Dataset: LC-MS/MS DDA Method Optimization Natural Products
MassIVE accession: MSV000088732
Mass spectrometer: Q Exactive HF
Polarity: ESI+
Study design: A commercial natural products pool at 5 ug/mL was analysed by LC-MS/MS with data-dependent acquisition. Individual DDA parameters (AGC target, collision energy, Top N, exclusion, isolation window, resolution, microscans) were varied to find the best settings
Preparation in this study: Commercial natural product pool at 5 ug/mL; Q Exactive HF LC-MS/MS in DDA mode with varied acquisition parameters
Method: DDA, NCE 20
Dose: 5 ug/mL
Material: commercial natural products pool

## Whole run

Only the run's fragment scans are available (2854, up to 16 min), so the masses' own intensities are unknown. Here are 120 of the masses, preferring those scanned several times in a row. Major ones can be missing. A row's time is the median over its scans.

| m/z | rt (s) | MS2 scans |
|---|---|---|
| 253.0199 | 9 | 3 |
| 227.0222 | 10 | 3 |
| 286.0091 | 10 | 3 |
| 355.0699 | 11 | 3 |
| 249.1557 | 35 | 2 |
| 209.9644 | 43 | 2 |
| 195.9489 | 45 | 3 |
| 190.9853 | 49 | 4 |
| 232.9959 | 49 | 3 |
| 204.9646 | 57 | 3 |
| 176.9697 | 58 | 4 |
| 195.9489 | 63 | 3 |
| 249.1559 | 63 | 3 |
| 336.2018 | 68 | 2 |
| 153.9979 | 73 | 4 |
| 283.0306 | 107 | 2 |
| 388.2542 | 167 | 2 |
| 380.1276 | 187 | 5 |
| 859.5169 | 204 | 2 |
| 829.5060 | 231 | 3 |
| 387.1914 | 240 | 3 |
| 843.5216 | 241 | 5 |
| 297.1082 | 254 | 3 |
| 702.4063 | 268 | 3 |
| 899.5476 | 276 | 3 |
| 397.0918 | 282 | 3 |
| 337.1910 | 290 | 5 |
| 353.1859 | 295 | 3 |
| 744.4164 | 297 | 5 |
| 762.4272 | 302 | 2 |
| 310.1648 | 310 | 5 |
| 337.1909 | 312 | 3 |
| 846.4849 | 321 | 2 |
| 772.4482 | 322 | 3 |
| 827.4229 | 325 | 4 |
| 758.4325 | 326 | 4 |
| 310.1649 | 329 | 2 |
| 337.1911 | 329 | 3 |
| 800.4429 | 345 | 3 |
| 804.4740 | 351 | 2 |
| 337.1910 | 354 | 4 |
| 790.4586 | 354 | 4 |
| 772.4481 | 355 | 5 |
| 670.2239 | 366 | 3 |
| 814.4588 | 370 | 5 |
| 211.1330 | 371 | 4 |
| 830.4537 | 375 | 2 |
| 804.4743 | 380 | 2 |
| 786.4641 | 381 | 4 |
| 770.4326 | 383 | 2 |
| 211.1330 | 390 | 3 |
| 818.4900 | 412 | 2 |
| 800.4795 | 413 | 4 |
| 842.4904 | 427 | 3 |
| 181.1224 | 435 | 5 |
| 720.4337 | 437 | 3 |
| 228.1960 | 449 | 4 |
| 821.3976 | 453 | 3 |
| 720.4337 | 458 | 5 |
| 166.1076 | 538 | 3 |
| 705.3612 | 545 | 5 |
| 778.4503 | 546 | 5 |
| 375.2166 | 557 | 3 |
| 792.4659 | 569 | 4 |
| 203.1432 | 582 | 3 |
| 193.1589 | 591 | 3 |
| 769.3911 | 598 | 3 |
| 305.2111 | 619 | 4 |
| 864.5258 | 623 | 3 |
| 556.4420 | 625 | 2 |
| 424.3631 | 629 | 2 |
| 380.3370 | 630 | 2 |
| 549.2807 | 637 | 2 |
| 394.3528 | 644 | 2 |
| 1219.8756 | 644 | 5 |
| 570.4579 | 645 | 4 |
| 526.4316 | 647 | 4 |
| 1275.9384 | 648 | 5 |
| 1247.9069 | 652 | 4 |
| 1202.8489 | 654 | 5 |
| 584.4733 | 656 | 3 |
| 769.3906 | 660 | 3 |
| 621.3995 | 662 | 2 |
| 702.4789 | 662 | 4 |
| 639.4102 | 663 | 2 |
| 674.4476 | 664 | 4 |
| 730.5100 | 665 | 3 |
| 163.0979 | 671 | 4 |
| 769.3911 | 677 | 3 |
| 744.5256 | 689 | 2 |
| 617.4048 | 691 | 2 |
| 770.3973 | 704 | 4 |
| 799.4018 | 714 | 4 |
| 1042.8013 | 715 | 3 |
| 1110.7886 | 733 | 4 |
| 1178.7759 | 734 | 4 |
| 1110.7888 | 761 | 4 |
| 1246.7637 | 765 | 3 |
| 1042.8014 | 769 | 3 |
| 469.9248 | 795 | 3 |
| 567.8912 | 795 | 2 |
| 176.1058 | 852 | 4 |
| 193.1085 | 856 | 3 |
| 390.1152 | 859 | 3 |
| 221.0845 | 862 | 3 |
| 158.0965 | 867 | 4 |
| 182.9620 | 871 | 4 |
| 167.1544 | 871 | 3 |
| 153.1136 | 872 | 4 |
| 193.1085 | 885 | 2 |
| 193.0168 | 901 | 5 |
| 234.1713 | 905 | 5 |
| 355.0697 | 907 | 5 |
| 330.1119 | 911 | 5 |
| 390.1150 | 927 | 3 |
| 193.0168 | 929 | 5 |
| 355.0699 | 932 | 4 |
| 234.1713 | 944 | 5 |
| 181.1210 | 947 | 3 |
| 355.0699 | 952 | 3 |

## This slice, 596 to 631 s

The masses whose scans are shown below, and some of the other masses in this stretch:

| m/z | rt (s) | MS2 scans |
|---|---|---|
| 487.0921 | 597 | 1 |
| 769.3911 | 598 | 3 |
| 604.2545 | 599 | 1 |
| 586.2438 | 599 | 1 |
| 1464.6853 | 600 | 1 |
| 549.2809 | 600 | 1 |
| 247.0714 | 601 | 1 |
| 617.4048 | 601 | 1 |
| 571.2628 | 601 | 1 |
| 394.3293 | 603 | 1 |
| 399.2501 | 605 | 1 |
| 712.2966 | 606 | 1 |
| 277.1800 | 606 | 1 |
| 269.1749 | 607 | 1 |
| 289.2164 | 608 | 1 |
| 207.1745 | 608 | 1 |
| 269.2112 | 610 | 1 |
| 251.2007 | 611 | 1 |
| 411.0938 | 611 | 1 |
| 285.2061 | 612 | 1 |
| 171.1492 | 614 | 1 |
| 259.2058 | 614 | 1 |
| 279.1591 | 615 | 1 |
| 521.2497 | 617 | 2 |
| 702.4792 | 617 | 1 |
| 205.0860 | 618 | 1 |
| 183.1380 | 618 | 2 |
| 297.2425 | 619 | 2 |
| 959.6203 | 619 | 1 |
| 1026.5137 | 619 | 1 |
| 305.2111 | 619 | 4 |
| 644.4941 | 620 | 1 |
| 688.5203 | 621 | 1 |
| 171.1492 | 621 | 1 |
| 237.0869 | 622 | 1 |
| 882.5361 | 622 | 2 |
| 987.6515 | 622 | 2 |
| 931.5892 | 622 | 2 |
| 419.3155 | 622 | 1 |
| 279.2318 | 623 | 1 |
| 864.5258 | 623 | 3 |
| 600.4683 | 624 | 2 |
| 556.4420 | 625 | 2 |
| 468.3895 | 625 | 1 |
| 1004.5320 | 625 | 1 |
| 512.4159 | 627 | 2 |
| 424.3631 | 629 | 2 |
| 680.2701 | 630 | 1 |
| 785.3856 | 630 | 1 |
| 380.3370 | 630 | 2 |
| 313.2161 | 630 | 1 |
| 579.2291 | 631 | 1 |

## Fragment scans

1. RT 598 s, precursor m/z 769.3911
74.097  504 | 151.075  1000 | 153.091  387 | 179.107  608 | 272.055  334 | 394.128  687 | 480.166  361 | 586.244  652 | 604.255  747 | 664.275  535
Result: C41H57N2O12+; most likely C41H56N2O12 as [M+H]+. No structure assigned. This scan alone may not settle the call.
Possible structures for C41H56N2O12 [M+H]+ (probability): CCN(CC)C(=O)COc1cc2c(O)c3c(O)c(C)c4c(c13)C(=O)C(C)(OC=CC(OC)C(C)C(O)C(C)C(O)C(C)C(O)C(C)C=CC=C(C)C(=O)N2)O4: 0.21 | CCCNCc1c2c(O)c3c(O)c(C)c4c(c3c1O)C(=O)C(C)(OC=CC(OC)C(C)C(OC(C)=O)C(C)C(O)C(C)C(O)C(C)C=CC=C(C)C(=O)N2)O4: 0.05 | something else: 0.74
Peak formulas, by exact mass: 74.097 = C4H12N+ | 151.075 = C9H11O2+ | 153.091 = C9H13O2+ | 179.107 = C11H15O2+ | 272.055 = C14H10NO5+ | 394.128 = C22H20NO6+ | 480.166 = C26H26NO8+

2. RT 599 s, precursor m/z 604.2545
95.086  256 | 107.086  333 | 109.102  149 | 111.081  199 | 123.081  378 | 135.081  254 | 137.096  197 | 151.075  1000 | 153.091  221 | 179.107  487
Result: Tentative composition C34H38NO9+.
Possible structures for C34H41NO11 [M+H-2H2O]+ (probability): Demethyl-desacetyl-rifamycin S, CC1=CC=CC(C)C(O)C(C)C(O)C(C)C(O)C(C)C(O)C=COC2(C)Oc3c(C)c(O)c4c(c3C2=O)C(=O)C=C(NC1=O)C4=O: 0.10 | something else: 0.90
Peak formulas, by exact mass: 95.086 = C7H11+ | 107.086 = C8H11+ | 109.102 = C8H13+ | 111.081 = C7H11O+ | 123.081 = C8H11O+ | 135.081 = C9H11O+ | 137.096 = C9H13O+ | 151.075 = C9H11O2+ | 153.091 = C9H13O2+ | 179.107 = C11H15O2+

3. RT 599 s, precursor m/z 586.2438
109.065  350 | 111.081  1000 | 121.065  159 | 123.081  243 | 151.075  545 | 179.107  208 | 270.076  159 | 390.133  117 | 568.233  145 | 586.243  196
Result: Candidate ion formulas, none certain: C26H40N3O10S+ 0.25. Precursor loses H2O to 568.233. Low-mass fragments fit 151.075 C9H11O2+, 123.081 C8H11O+, 121.065 C8H9O+, 111.081 C7H11O+, 109.065 C7H9O+.

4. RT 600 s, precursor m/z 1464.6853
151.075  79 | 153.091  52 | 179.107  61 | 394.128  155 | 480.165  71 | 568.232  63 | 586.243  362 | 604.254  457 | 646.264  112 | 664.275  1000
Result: Low-mass fragments fit 153.091 C9H13O2+, 151.075 C9H11O2+.

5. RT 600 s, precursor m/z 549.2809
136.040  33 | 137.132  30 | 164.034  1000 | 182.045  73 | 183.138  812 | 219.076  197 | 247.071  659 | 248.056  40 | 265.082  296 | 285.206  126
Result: Tentatively Antimycin A, CCCCCCC1C(=O)OC(C)C(NC(=O)c2cccc(NC=O)c2O)C(=O)OC(C)C1OC(=O)CC(C)C or a related isomer (C28H40N2O9, [M+H]+).
Peak formulas, by exact mass: 164.034 = C8H6NO3+ | 182.045 = C8H8NO4+ | 183.138 = C11H19O2+ | 219.076 = C11H11N2O3+ | 247.071 = C12H11N2O4+ | 265.082 = C12H13N2O5+ | 285.206 = C16H29O4+

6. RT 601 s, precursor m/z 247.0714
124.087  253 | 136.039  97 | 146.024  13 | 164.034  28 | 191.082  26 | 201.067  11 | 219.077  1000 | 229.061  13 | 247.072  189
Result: Tentative composition C12H11N2O4+.
Peak formulas, by exact mass: 136.039 = C7H6NO2+ | 219.077 = C11H11N2O3+ | 247.072 = precursor

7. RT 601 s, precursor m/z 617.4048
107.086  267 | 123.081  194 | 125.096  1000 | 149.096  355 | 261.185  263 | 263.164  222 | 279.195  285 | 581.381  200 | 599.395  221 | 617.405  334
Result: Ion formula C36H57O8+; adduct and structure open.
Peak formulas, by exact mass: 107.086 = C8H11+ | 123.081 = C8H11O+ | 125.096 = C8H13O+ | 149.096 = C10H13O+ | 261.185 = C17H25O2+ | 263.164 = C16H23O3+ | 279.195 = C17H27O3+ | 599.395 = C36H55O7+ | 617.405 = precursor

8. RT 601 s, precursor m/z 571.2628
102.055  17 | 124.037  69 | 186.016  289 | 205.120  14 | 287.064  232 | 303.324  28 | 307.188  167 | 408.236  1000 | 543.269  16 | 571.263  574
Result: Comes out with scan 5, and together they fit one molecule, C28H40N2O9, as [M+H]+ there and [M+Na]+ here. [M+Na]+ of C28H40N2O9; best candidate, uncertain: Antimycin A, CCCCCCC1C(=O)OC(C)C(NC(=O)c2cccc(NC=O)c2O)C(=O)OC(C)C1OC(=O)CC(C)C.
Possible structures for C28H40N2O9 [M+Na]+ (probability): Antimycin A, CCCCCCC1C(=O)OC(C)C(NC(=O)c2cccc(NC=O)c2O)C(=O)OC(C)C1OC(=O)CC(C)C: 0.63 | Antimycin A1a, CCCCCCC1C(=O)OC(C)C(NC(=O)c2cccc(NC=O)c2O)C(=O)OC(C)C1OC(=O)C(C)CC: 0.14 | CCCCCCC1C(=O)OC(C)C(NC(=O)c2cccc(NC=O)c2O)C(=O)OC(C)C1C(C)(CC)C(=O)O: 0.03 | something else: 0.20
Peak formulas, by exact mass: 124.037 = C4H7NNaO2+ | 186.016 = C8H5NNaO3+ | 287.064 = C12H12N2NaO5+ | 307.188 = C16H28NaO4+ | 408.236 = C20H35NNaO6+ | 571.263 = precursor

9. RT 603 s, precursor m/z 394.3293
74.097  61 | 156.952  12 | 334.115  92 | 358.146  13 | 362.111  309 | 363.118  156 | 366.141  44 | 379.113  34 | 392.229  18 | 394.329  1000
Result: Ion formula C22H45NNaO3+; adduct and structure open. This ion alone may not settle the call.

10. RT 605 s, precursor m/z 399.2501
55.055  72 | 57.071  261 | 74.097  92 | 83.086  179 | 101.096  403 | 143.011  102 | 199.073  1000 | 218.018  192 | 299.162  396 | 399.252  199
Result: Best structure, with high confidence: Tri(butoxyethyl)phosphate, CCCCOCCOP(=O)(OCCOCCCC)OCCOCCCC (C18H39O7P, [M+H]+).
Possible structures for C18H39O7P [M+H]+ (probability): Tri(butoxyethyl)phosphate, CCCCOCCOP(=O)(OCCOCCCC)OCCOCCCC: 0.95 | something else: 0.05
Peak formulas, by exact mass: 55.055 = C4H7+ | 57.071 = C4H9+ (piece *CCCC) | 83.086 = C6H11+ | 101.096 = C6H13O+ (piece *CCOCCCC) | 143.011 = C2H8O5P+ | 199.073 = C6H16O5P+ | 299.162 = C12H28O6P+ (piece *OP(=O)(OCCOCCCC)OCCOCCCC) | 399.252 = precursor

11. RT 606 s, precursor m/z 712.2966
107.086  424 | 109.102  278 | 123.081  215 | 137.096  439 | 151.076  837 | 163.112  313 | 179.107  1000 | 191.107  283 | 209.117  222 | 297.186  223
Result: Tentative composition C37H46NO13+.
Possible structures for C37H45NO13 [M+H]+ (probability): 3-hydroxyrifamycin S, COC1C=COC2(C)Oc3c(C)c(O)c4c(c3C2=O)C(=O)C(=O)C(=C4O)NC(=O)C(C)=CC=CC(C)C(O)C(C)C(O)C(C)C(OC(C)=O)C1C: 0.10 | something else: 0.90
Peak formulas, by exact mass: 107.086 = C8H11+ | 109.102 = C8H13+ | 123.081 = C8H11O+ | 137.096 = C9H13O+ | 151.076 = C9H11O2+ | 163.112 = C11H15O+ | 179.107 = C11H15O2+ | 191.107 = C12H15O2+ | 209.117 = C12H17O3+ | 297.186 = C20H25O2+

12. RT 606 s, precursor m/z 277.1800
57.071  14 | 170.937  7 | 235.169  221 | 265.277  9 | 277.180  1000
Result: C17H25O3+; most likely C17H24O3 as [M+H]+. No structure assigned.
Possible structures for C17H24O3 [M+H]+ (probability): (2,6-ditert-butyl-4-formylphenyl) acetate, CC(=O)Oc1c(C(C)(C)C)cc(C=O)cc1C(C)(C)C: 0.14 | something else: 0.86
Peak formulas, by exact mass: 57.071 = C4H9+ | 235.169 = C15H23O2+ | 277.180 = precursor

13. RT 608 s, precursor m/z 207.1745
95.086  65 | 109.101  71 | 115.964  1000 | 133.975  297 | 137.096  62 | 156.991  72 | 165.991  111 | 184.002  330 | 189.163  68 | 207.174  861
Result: Ion formula C14H23O+; adduct and structure open. This scan alone may not settle the call. Some main peaks are unassigned, so the spectrum may be mixed.

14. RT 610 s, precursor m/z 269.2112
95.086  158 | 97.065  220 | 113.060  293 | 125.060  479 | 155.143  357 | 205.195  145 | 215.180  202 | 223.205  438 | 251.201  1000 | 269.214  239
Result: Ion formula C16H29O3+; adduct and structure open.
Peak formulas, by exact mass: 95.086 = C7H11+ | 97.065 = C6H9O+ | 113.060 = C6H9O2+ | 125.060 = C7H9O2+ | 155.143 = C10H19O+ | 205.195 = C15H25+ | 215.180 = C16H23+ | 223.205 = C15H27O+ | 251.201 = C16H27O2+ | 269.214 = precursor

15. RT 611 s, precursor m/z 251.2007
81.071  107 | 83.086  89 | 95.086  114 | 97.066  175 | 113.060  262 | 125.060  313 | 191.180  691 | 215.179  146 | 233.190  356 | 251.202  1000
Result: [M+H]+ of C16H26O2; best candidate, uncertain: Sclareolide, CC1(C)CCCC2(C)C1CCC1(C)OC(=O)CC12.
Possible structures for C16H26O2 [M+H]+ (probability): Sclareolide, CC1(C)CCCC2(C)C1CCC1(C)OC(=O)CC12: 0.59 | CC1CCC2C(C)(C)CCCC23OC(=O)CC13C: 0.07 | CC1CC2C(C)(C)CCCC2(C)C2CC(=O)OC12: 0.06 | CC1CCC2C(C)(C)CCCC23CC(=O)OC13C: 0.05 | CC1CCCC2(C)C1CCC(C)C21CCC(=O)O1: 0.03 | something else: 0.20
Peak formulas, by exact mass: 81.071 = C6H9+ | 83.086 = C6H11+ | 95.086 = C7H11+ | 97.066 = C6H9O+ | 113.060 = C6H9O2+ | 125.060 = C7H9O2+ | 191.180 = C14H23+ | 215.179 = C16H23+ | 233.190 = C16H25O+ | 251.202 = precursor

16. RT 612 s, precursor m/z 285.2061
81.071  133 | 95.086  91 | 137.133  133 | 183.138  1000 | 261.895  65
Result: C16H29O4+; most likely C16H28O4 as [M+H]+. No structure assigned.
Possible structures for C16H28O4 [M+H]+ (probability): CCCCCCC1C(=O)OC(C)C1OC(=O)CC(C)C: 0.22 | CCCCCCC1C(=O)OC(C)C1OC(=O)C(C)CC: 0.05 | something else: 0.73
Peak formulas, by exact mass: 81.071 = C6H9+ | 95.086 = C7H11+ | 137.133 = C10H17+ | 183.138 = C11H19O2+

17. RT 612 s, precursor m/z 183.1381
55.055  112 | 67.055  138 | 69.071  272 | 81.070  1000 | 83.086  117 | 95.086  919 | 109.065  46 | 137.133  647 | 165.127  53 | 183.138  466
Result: C11H19O2+; most likely C11H18O2 as [M+H]+. No structure assigned.
Peak formulas, by exact mass: 55.055 = C4H7+ | 67.055 = C5H7+ | 69.071 = C5H9+ | 81.070 = C6H9+ | 83.086 = C6H11+ | 95.086 = C7H11+ | 109.065 = C7H9O+ | 137.133 = C10H17+ | 165.127 = C11H17O+ | 183.138 = precursor

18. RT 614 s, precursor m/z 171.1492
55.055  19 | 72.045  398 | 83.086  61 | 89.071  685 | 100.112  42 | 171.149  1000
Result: C9H19N2O+; most likely C9H18N2O as [M+H]+. No structure assigned.
Possible structures for C9H18N2O [M+H]+ (probability): 3-Cyclohexyl-1,1-dimethylurea, CN(C)C(=O)NC1CCCCC1: 0.15 | something else: 0.85
Peak formulas, by exact mass: 72.045 = C3H6NO+ | 83.086 = C6H11+ | 89.071 = C3H9N2O+ | 100.112 = C6H14N+ | 171.149 = precursor

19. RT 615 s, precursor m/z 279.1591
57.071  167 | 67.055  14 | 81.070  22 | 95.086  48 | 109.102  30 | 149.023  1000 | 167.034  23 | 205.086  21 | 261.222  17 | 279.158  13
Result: Tentatively Dibutyl phthalate, CCCCOC(=O)c1ccccc1C(=O)OCCCC or a related isomer (C16H22O4, [M+H]+).
Peak formulas, by exact mass: 57.071 = C4H9+ | 95.086 = C7H11+ | 149.023 = C8H5O3+ | 279.158 = precursor

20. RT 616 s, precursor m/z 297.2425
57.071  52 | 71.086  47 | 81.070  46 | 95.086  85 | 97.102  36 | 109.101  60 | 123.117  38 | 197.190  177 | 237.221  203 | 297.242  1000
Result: Ion formula C18H33O3+; adduct and structure open.
Peak formulas, by exact mass: 57.071 = C4H9+ | 71.086 = C5H11+ | 81.070 = C6H9+ | 95.086 = C7H11+ | 97.102 = C7H13+ | 109.101 = C8H13+ | 123.117 = C9H15+ | 197.190 = C13H25O+ | 237.221 = C16H29O+ | 297.242 = precursor

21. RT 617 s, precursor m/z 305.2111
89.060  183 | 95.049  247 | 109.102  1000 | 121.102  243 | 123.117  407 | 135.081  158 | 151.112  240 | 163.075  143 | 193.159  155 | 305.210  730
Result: Ion formula C19H29O3+; adduct and structure open.
Peak formulas, by exact mass: 95.049 = C6H7O+ | 109.102 = C8H13+ | 121.102 = C9H13+ | 123.117 = C9H15+ | 135.081 = C9H11O+ | 151.112 = C10H15O+ | 163.075 = C10H11O2+ | 193.159 = C13H21O+ | 305.210 = precursor

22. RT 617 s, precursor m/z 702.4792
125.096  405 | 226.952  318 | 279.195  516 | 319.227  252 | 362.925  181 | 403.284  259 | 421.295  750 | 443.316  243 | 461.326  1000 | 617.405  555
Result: Ion formula C37H68NO11+; adduct and structure open. Class: Fatty Acyls.
Peak formulas, by exact mass: 125.096 = C8H13O+ | 279.195 = C17H27O3+ | 319.227 = C20H31O3+ | 421.295 = C25H41O5+ | 617.405 = C36H57O8+

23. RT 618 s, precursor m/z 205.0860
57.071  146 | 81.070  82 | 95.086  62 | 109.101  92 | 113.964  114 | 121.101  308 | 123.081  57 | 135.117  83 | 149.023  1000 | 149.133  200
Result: [M+H-H2O]+ of C12H14O4; best candidate, uncertain: Monobutyl phthalate, CCCCOC(=O)c1ccccc1C(=O)O. Class: Benzene and substituted derivatives.
Possible structures for C12H14O4 [M+H-H2O]+ (probability): Monobutyl phthalate, CCCCOC(=O)c1ccccc1C(=O)O: 0.56 | something else: 0.44
Peak formulas, by exact mass: 57.071 = C4H9+ | 81.070 = C6H9+ | 121.101 = C9H13+ | 123.081 = C8H11O+ | 149.023 = C8H5O3+

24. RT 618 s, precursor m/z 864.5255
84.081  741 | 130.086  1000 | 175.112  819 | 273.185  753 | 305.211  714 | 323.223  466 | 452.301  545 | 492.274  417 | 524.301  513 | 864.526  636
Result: Low-mass fragments fit 130.086 C6H12NO2+, 84.081 C5H10N+. Commonly read as 84.081 (lysine or pipecolate immonium), though other structures fit.

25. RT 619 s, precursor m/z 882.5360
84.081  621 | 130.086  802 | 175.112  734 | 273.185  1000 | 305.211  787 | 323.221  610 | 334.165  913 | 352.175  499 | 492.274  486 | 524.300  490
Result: Tentative composition C50H76NO12+.
Peak formulas, by exact mass: 84.081 = C5H10N+ | 130.086 = C6H12NO2+ | 175.112 = C12H15O+ | 273.185 = C18H25O2+ | 305.211 = C19H29O3+ | 323.221 = C19H31O4+ | 334.165 = C18H24NO5+ | 352.175 = C18H26NO6+ | 492.274 = C30H38NO5+ | 524.300 = C31H42NO6+

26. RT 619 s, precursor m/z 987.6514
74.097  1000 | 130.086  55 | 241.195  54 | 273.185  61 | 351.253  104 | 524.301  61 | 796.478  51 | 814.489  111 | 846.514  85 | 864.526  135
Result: Tentatively CCOC1CCC(CC(C)C2CC(=O)C(C)C=C(C)C(OCC)C(OC)C(=O)C(C)CC(C)C=CC=CC=C(C)C(OC)CC3CCC(C)C(O)(O3)C(=O)C(=O)N3CCCCC3C(=O)O2)CC1OC or a related isomer (C55H87NO13, [M+NH4]+). This scan alone may not settle the call.
Possible structures for C55H87NO13 [M+NH4]+ (probability): CCCCOC1CCC(CC(C)C2CC(=O)C(C)C=C(C)C(O)C(OC)C(=O)C(C)CC(C)C=CC=CC=C(C)C(OC)CC3CCC(C)C(O)(O3)C(=O)C(=O)N3CCCCC3C(=O)O2)CC1OC: 0.05 | CCOC1CCC(CC(C)C2CC(=O)C(C)C=C(C)C(OCC)C(OC)C(=O)C(C)CC(C)C=CC=CC=C(C)C(OC)CC3CCC(C)C(O)(O3)C(=O)C(=O)N3CCCCC3C(=O)O2)CC1OC: 0.05 | C=C1C(C)CC(C)C=CC=CC=C(C)C(OC)CC2CCC(C)C(O)(O2)C(=O)C(=O)N2CCCCC2C(=O)OC(C(C)CC2CCC(OCCOC)C(OC)C2)CC(=O)C(C)C=C(C)C(O)C1OC: 0.04 | CCCOC1CCC(CC(C)C2CC(=O)C(C)C=C(C)C(OC)C(OC)C(=O)C(C)CC(C)C=CC=CC=C(C)C(OC)CC3CCC(C)C(O)(O3)C(=O)C(=O)N3CCCCC3C(=O)O2)CC1OC: 0.03 | something else: 0.83
Peak formulas, by exact mass: 74.097 = C4H12N+ | 130.086 = C6H12NO2+ | 241.195 = C18H25+ | 273.185 = C18H25O2+ | 351.253 = C21H35O4+ | 814.489 = C46H70O12+•

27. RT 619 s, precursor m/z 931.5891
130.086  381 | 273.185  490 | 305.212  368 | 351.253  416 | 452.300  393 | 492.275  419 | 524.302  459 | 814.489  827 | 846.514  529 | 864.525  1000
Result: C51H83N2O13+; most likely C51H79NO13 as [M+NH4]+. No structure assigned.
Possible structures for C51H79NO13 [M+NH4]+ (probability): Rapamycin, COC1CC2CCC(C)C(O)(O2)C(=O)C(=O)N2CCCCC2C(=O)OC(C(C)CC2CCC(O)C(OC)C2)CC(=O)C(C)C=C(C)C(O)C(OC)C(=O)C(C)CC(C)C=CC=CC=C1C: 0.14 | COCC(=O)C(C)CC(C)C=CC=CC=C(C)C(CC1CCC(C)C(O)(C(=O)C(=O)N2CCCCC2C(=O)OC(CC(=O)C(C)=CC(C)C=O)C(C)CC2CCC(O)C(OC)C2)O1)OC: 0.05 | COC(CC1CCC(C)C(O)(C(=O)C(=O)N2CCCCC2C(=O)O)O1)C(C)=CC=CC=CC(C)CC(C)C(=O)C(OC)C(O)C(C)=CC(C)C(=O)C=CC(C)CC1CCC(OC)C(O)C1: 0.03 | COC(CC1CCC(C)C(O)(C2(O)OC(=O)C3CCCCN3C2=O)O1)C(C)=CC=CC=CC(C)CC(C)C(=O)C(OC)C(O)C(C)=CC(C)C(=O)C=CC(C)CC1CCC(O)C(OC)C1: 0.03 | something else: 0.75
Peak formulas, by exact mass: 130.086 = C6H12NO2+ | 273.185 = C18H25O2+ | 305.212 = C19H29O3+ | 351.253 = C21H35O4+ | 452.300 = C25H42NO6+ | 492.275 = C30H38NO5+ | 524.302 = C31H42NO6+ | 814.489 = C49H68NO9+ | 846.514 = C50H72NO10+ | 864.525 = C50H74NO11+

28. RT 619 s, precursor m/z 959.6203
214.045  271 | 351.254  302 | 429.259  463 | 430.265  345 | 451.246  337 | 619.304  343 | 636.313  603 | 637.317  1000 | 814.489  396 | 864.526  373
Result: Tentative composition C53H87N2O13+.
Peak formulas, by exact mass: 351.254 = C21H35O4+ | 430.265 = C18H40NO10+ | 636.313 = C33H48O12+• | 814.489 = C46H70O12+• | 864.526 = C50H74NO11+

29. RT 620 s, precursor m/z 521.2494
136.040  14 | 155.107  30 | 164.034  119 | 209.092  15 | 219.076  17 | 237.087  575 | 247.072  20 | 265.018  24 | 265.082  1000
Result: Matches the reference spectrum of Antimycin A3. Formula C26H36N2O9, ion [M+H]+, structure CCCCC1C(=O)OC(C)C(NC(=O)c2cccc(NC=O)c2O)C(=O)OC(C)C1OC(=O)CC(C)C.
Peak formulas, by exact mass: 155.107 = C9H15O2+ | 164.034 = C8H6NO3+ (piece *C(=O)c1cccc(NC=O)c1O) | 209.092 = C10H13N2O3+ | 219.076 = C11H11N2O3+ | 237.087 = C11H13N2O4+ | 247.072 = C12H11N2O4+ | 265.082 = C12H13N2O5+

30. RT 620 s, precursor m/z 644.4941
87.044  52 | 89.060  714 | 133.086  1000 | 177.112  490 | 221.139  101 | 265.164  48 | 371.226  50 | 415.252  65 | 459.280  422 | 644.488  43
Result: C32H70NO11+; most likely C32H66O11 as [M+NH4]+. No structure assigned.
Possible structures for C32H66O11 [M+NH4]+ (probability): CCCCCCCCCCCCOCCOCCOCCOCCOCCOCCOCCOCCOCCOCCO: 0.37 | CC(C)CC(C)CC(CC(C)C)OCCOCCOCCOCCOCCOCCOCCOCCOCCOCCO: 0.06 | CCCCCCCCCCC(C)OCCOCCOCCOCCOCCOCCOCCOCCOCCOCCO (in silico): 0.04 | something else: 0.53
Peak formulas, by exact mass: 87.044 = C4H7O2+ | 89.060 = C4H9O2+ | 133.086 = C6H13O3+ | 177.112 = C8H17O4+ | 221.139 = C10H21O5+ | 265.164 = C12H25O6+ | 459.280 = C20H43O11+ | 644.488 = precursor

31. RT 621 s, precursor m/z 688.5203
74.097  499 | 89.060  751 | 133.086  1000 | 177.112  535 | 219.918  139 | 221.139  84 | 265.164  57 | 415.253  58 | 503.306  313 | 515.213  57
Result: Tentative composition C34H74NO12+. Class: Organooxygen compounds.
Peak formulas, by exact mass: 89.060 = C4H9O2+ | 133.086 = C6H13O3+ | 177.112 = C8H17O4+ | 221.139 = C10H21O5+ | 265.164 = C12H25O6+ | 503.306 = C22H47O12+

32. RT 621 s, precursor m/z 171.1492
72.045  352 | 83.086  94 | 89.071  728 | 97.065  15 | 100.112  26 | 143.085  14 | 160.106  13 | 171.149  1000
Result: C9H19N2O+; most likely C9H18N2O as [M+H]+. No structure assigned.
Possible structures for C9H18N2O [M+H]+ (probability): 3-Cyclohexyl-1,1-dimethylurea, CN(C)C(=O)NC1CCCCC1: 0.15 | something else: 0.85
Peak formulas, by exact mass: 72.045 = C3H6NO+ | 83.086 = C6H11+ | 89.071 = C3H9N2O+ | 171.149 = precursor

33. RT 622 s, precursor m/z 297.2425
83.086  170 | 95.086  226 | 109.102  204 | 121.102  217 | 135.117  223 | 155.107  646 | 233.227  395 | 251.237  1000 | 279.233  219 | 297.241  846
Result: Ion formula C18H33O3+; adduct and structure open.
Peak formulas, by exact mass: 83.086 = C6H11+ | 95.086 = C7H11+ | 109.102 = C8H13+ | 121.102 = C9H13+ | 135.117 = C10H15+ | 155.107 = C9H15O2+ | 233.227 = C17H29+ | 251.237 = C17H31O+ | 279.233 = C18H31O2+ | 297.241 = precursor

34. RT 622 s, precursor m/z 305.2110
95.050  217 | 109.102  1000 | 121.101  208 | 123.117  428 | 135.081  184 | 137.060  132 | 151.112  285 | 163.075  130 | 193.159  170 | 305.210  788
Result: Ion formula C19H29O3+; adduct and structure open.
Peak formulas, by exact mass: 95.050 = C6H7O+ | 109.102 = C8H13+ | 121.101 = C9H13+ | 123.117 = C9H15+ | 135.081 = C9H11O+ | 137.060 = C8H9O2+ | 151.112 = C10H15O+ | 163.075 = C10H11O2+ | 193.159 = C13H21O+ | 305.210 = precursor

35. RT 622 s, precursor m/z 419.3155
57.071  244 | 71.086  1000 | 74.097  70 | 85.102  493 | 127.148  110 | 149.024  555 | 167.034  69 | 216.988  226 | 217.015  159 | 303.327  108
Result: C26H43O4+; most likely C26H42O4 as [M+H]+. No structure assigned.
Peak formulas, by exact mass: 57.071 = C4H9+ | 71.086 = C5H11+ | 85.102 = C6H13+ | 127.148 = C9H19+ | 149.024 = C8H5O3+ | 167.034 = C8H7O4+

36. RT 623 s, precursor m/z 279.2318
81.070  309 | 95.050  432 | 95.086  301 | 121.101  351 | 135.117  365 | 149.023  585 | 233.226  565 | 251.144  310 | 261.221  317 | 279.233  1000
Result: Ion formula C18H31O2+; adduct and structure open.
Peak formulas, by exact mass: 81.070 = C6H9+ | 95.050 = C6H7O+ | 95.086 = C7H11+ | 121.101 = C9H13+ | 135.117 = C10H15+ | 233.226 = C17H29+ | 261.221 = C18H29O+ | 279.233 = precursor

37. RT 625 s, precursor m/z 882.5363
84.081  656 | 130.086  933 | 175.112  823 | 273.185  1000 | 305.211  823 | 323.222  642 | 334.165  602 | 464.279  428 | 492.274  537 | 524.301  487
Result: Tentative composition C50H76NO12+.
Peak formulas, by exact mass: 84.081 = C5H10N+ | 130.086 = C6H12NO2+ | 175.112 = C12H15O+ | 273.185 = C18H25O2+ | 305.211 = C19H29O3+ | 323.222 = C19H31O4+ | 334.165 = C18H24NO5+ | 464.279 = C29H38NO4+ | 492.274 = C30H38NO5+ | 524.301 = C31H42NO6+

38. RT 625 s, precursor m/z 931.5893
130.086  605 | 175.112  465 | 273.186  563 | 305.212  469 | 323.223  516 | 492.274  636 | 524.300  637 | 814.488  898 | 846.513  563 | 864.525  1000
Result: C51H83N2O13+; most likely C51H79NO13 as [M+NH4]+. No structure assigned.
Possible structures for C51H79NO13 [M+NH4]+ (probability): Rapamycin, COC1CC2CCC(C)C(O)(O2)C(=O)C(=O)N2CCCCC2C(=O)OC(C(C)CC2CCC(O)C(OC)C2)CC(=O)C(C)C=C(C)C(O)C(OC)C(=O)C(C)CC(C)C=CC=CC=C1C: 0.14 | COCC(=O)C(C)CC(C)C=CC=CC=C(C)C(CC1CCC(C)C(O)(C(=O)C(=O)N2CCCCC2C(=O)OC(CC(=O)C(C)=CC(C)C=O)C(C)CC2CCC(O)C(OC)C2)O1)OC: 0.05 | COC(CC1CCC(C)C(O)(C(=O)C(=O)N2CCCCC2C(=O)O)O1)C(C)=CC=CC=CC(C)CC(C)C(=O)C(OC)C(O)C(C)=CC(C)C(=O)C=CC(C)CC1CCC(OC)C(O)C1: 0.03 | COC(CC1CCC(C)C(O)(C2(O)OC(=O)C3CCCCN3C2=O)O1)C(C)=CC=CC=CC(C)CC(C)C(=O)C(OC)C(O)C(C)=CC(C)C(=O)C=CC(C)CC1CCC(O)C(OC)C1: 0.03 | something else: 0.75
Peak formulas, by exact mass: 130.086 = C6H12NO2+ | 175.112 = C12H15O+ | 273.186 = C18H25O2+ | 305.212 = C19H29O3+ | 323.223 = C19H31O4+ | 492.274 = C30H38NO5+ | 524.300 = C31H42NO6+ | 814.488 = C49H68NO9+ | 864.525 = C50H74NO11+

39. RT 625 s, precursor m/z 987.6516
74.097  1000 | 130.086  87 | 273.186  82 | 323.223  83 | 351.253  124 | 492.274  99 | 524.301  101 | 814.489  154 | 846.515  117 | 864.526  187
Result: Tentatively CCOC1CCC(CC(C)C2CC(=O)C(C)C=C(C)C(OCC)C(OC)C(=O)C(C)CC(C)C=CC=CC=C(C)C(OC)CC3CCC(C)C(O)(O3)C(=O)C(=O)N3CCCCC3C(=O)O2)CC1OC or a related isomer (C55H87NO13, [M+NH4]+). This scan alone may not settle the call.
Possible structures for C55H87NO13 [M+NH4]+ (probability): CCCCOC1CCC(CC(C)C2CC(=O)C(C)C=C(C)C(O)C(OC)C(=O)C(C)CC(C)C=CC=CC=C(C)C(OC)CC3CCC(C)C(O)(O3)C(=O)C(=O)N3CCCCC3C(=O)O2)CC1OC: 0.05 | CCOC1CCC(CC(C)C2CC(=O)C(C)C=C(C)C(OCC)C(OC)C(=O)C(C)CC(C)C=CC=CC=C(C)C(OC)CC3CCC(C)C(O)(O3)C(=O)C(=O)N3CCCCC3C(=O)O2)CC1OC: 0.05 | C=C1C(C)CC(C)C=CC=CC=C(C)C(OC)CC2CCC(C)C(O)(O2)C(=O)C(=O)N2CCCCC2C(=O)OC(C(C)CC2CCC(OCCOC)C(OC)C2)CC(=O)C(C)C=C(C)C(O)C1OC: 0.04 | CCCOC1CCC(CC(C)C2CC(=O)C(C)C=C(C)C(OC)C(OC)C(=O)C(C)CC(C)C=CC=CC=C(C)C(OC)CC3CCC(C)C(O)(O3)C(=O)C(=O)N3CCCCC3C(=O)O2)CC1OC: 0.03 | something else: 0.83
Peak formulas, by exact mass: 74.097 = C4H12N+ | 130.086 = C6H12NO2+ | 273.186 = C18H25O2+ | 323.223 = C19H31O4+ | 351.253 = C21H35O4+ | 492.274 = C30H38NO5+ | 846.515 = C47H74O13+•

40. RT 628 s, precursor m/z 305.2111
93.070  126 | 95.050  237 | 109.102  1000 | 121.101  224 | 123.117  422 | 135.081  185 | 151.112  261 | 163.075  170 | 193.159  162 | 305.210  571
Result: Ion formula C19H29O3+; adduct and structure open.
Peak formulas, by exact mass: 93.070 = C7H9+ | 95.050 = C6H7O+ | 109.102 = C8H13+ | 121.101 = C9H13+ | 123.117 = C9H15+ | 135.081 = C9H11O+ | 151.112 = C10H15O+ | 163.075 = C10H11O2+ | 193.159 = C13H21O+ | 305.210 = precursor

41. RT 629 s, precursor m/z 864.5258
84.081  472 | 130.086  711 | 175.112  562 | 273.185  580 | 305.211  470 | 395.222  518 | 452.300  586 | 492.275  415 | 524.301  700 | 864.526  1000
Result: Low-mass fragments fit 130.086 C6H12NO2+, 84.081 C5H10N+. Commonly read as 84.081 (lysine or pipecolate immonium), though other structures fit.

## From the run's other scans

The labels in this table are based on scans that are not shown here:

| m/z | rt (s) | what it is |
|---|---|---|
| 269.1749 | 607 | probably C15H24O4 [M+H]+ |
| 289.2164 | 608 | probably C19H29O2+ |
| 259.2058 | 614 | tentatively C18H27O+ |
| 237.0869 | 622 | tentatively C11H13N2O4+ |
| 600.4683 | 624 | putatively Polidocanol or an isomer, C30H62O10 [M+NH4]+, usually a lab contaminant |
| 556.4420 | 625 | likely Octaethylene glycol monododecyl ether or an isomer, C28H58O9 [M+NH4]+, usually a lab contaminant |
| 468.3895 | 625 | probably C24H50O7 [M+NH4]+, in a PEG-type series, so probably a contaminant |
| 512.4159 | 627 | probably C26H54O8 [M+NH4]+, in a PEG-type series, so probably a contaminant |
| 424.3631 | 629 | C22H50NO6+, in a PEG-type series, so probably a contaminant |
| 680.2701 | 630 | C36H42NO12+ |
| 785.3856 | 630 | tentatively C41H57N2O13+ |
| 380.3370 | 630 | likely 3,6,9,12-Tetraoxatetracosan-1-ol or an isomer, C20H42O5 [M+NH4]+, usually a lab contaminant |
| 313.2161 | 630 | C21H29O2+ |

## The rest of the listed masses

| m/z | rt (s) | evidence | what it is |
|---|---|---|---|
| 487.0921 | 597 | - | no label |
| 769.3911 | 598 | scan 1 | probably C41H56N2O12 [M+H]+ |
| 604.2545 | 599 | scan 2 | tentatively C34H38NO9+ |
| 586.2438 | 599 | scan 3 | no label |
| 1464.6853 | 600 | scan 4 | no label |
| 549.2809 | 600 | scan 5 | tentatively Antimycin A or an isomer, C28H40N2O9 [M+H]+ |
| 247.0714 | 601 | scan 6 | tentatively C12H11N2O4+ |
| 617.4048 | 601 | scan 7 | C36H57O8+ |
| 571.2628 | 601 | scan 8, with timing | probably [M+Na]+ of the molecule that gives 549.2809 (tentatively Antimycin A or an isomer) |
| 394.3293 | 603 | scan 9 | probably C22H45NNaO3+ |
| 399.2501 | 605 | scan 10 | Tri(butoxyethyl)phosphate, C18H39O7P [M+H]+, usually a lab contaminant |
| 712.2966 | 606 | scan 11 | tentatively C37H46NO13+ |
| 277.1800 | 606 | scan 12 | probably C17H24O3 [M+H]+ |
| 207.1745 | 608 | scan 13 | probably C14H23O+ (the spectrum may be mixed) |
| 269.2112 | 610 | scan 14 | C16H29O3+ |
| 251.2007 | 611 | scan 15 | tentatively Sclareolide, C16H26O2 [M+H]+ |
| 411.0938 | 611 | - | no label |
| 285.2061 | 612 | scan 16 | probably C16H28O4 [M+H]+ |
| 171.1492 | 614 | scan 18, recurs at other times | probably C9H18N2O [M+H]+ (perhaps background, or a peak's tail) |
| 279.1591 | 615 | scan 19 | tentatively Dibutyl phthalate or an isomer, C16H22O4 [M+H]+, usually a lab contaminant |
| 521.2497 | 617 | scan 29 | putatively Antimycin A3, C26H36N2O9 [M+H]+ |
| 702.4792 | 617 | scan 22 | C37H68NO11+ |
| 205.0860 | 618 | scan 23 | tentatively Monobutyl phthalate, C12H14O4 [M+H-H2O]+, usually a lab contaminant |
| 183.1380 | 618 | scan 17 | probably C11H18O2 [M+H]+ |
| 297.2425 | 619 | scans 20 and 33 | C18H33O3+ |
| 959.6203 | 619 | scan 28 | tentatively C53H87N2O13+ |
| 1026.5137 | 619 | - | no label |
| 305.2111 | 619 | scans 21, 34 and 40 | C19H29O3+ |
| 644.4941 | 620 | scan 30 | probably C32H66O11 [M+NH4]+, in a PEG-type series, so probably a contaminant |
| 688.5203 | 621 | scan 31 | tentatively C34H74NO12+, in a PEG-type series, so probably a contaminant |
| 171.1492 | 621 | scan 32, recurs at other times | probably C9H18N2O [M+H]+ (perhaps background, or a peak's tail) |
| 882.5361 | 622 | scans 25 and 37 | tentatively C50H76NO12+ |
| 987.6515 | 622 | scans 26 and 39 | tentatively CCOC1CCC(CC(C)C2CC(=O)C(C)C=C(C)C(OCC)C(OC)C(=O)C(C)CC(C)C=CC=CC=C(C)C(OC)CC3CCC(C)C(O)(O3)C(=O)C(=O)N3CCCCC3C(=O)O2)CC1OC or an isomer, C55H87NO13 [M+NH4]+ |
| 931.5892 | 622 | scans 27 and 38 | probably C51H79NO13 [M+NH4]+ |
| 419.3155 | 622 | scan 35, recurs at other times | probably C26H42O4 [M+H]+ (perhaps background, or a peak's tail) |
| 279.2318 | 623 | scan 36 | C18H31O2+ |
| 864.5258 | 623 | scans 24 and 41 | no label |
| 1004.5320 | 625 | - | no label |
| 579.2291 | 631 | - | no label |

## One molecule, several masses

- At 600 s, 2 masses probably come from one molecule, tentatively Antimycin A or an isomer (C28H40N2O9): 549.2809 [M+H]+ and 571.2628 [M+Na]+.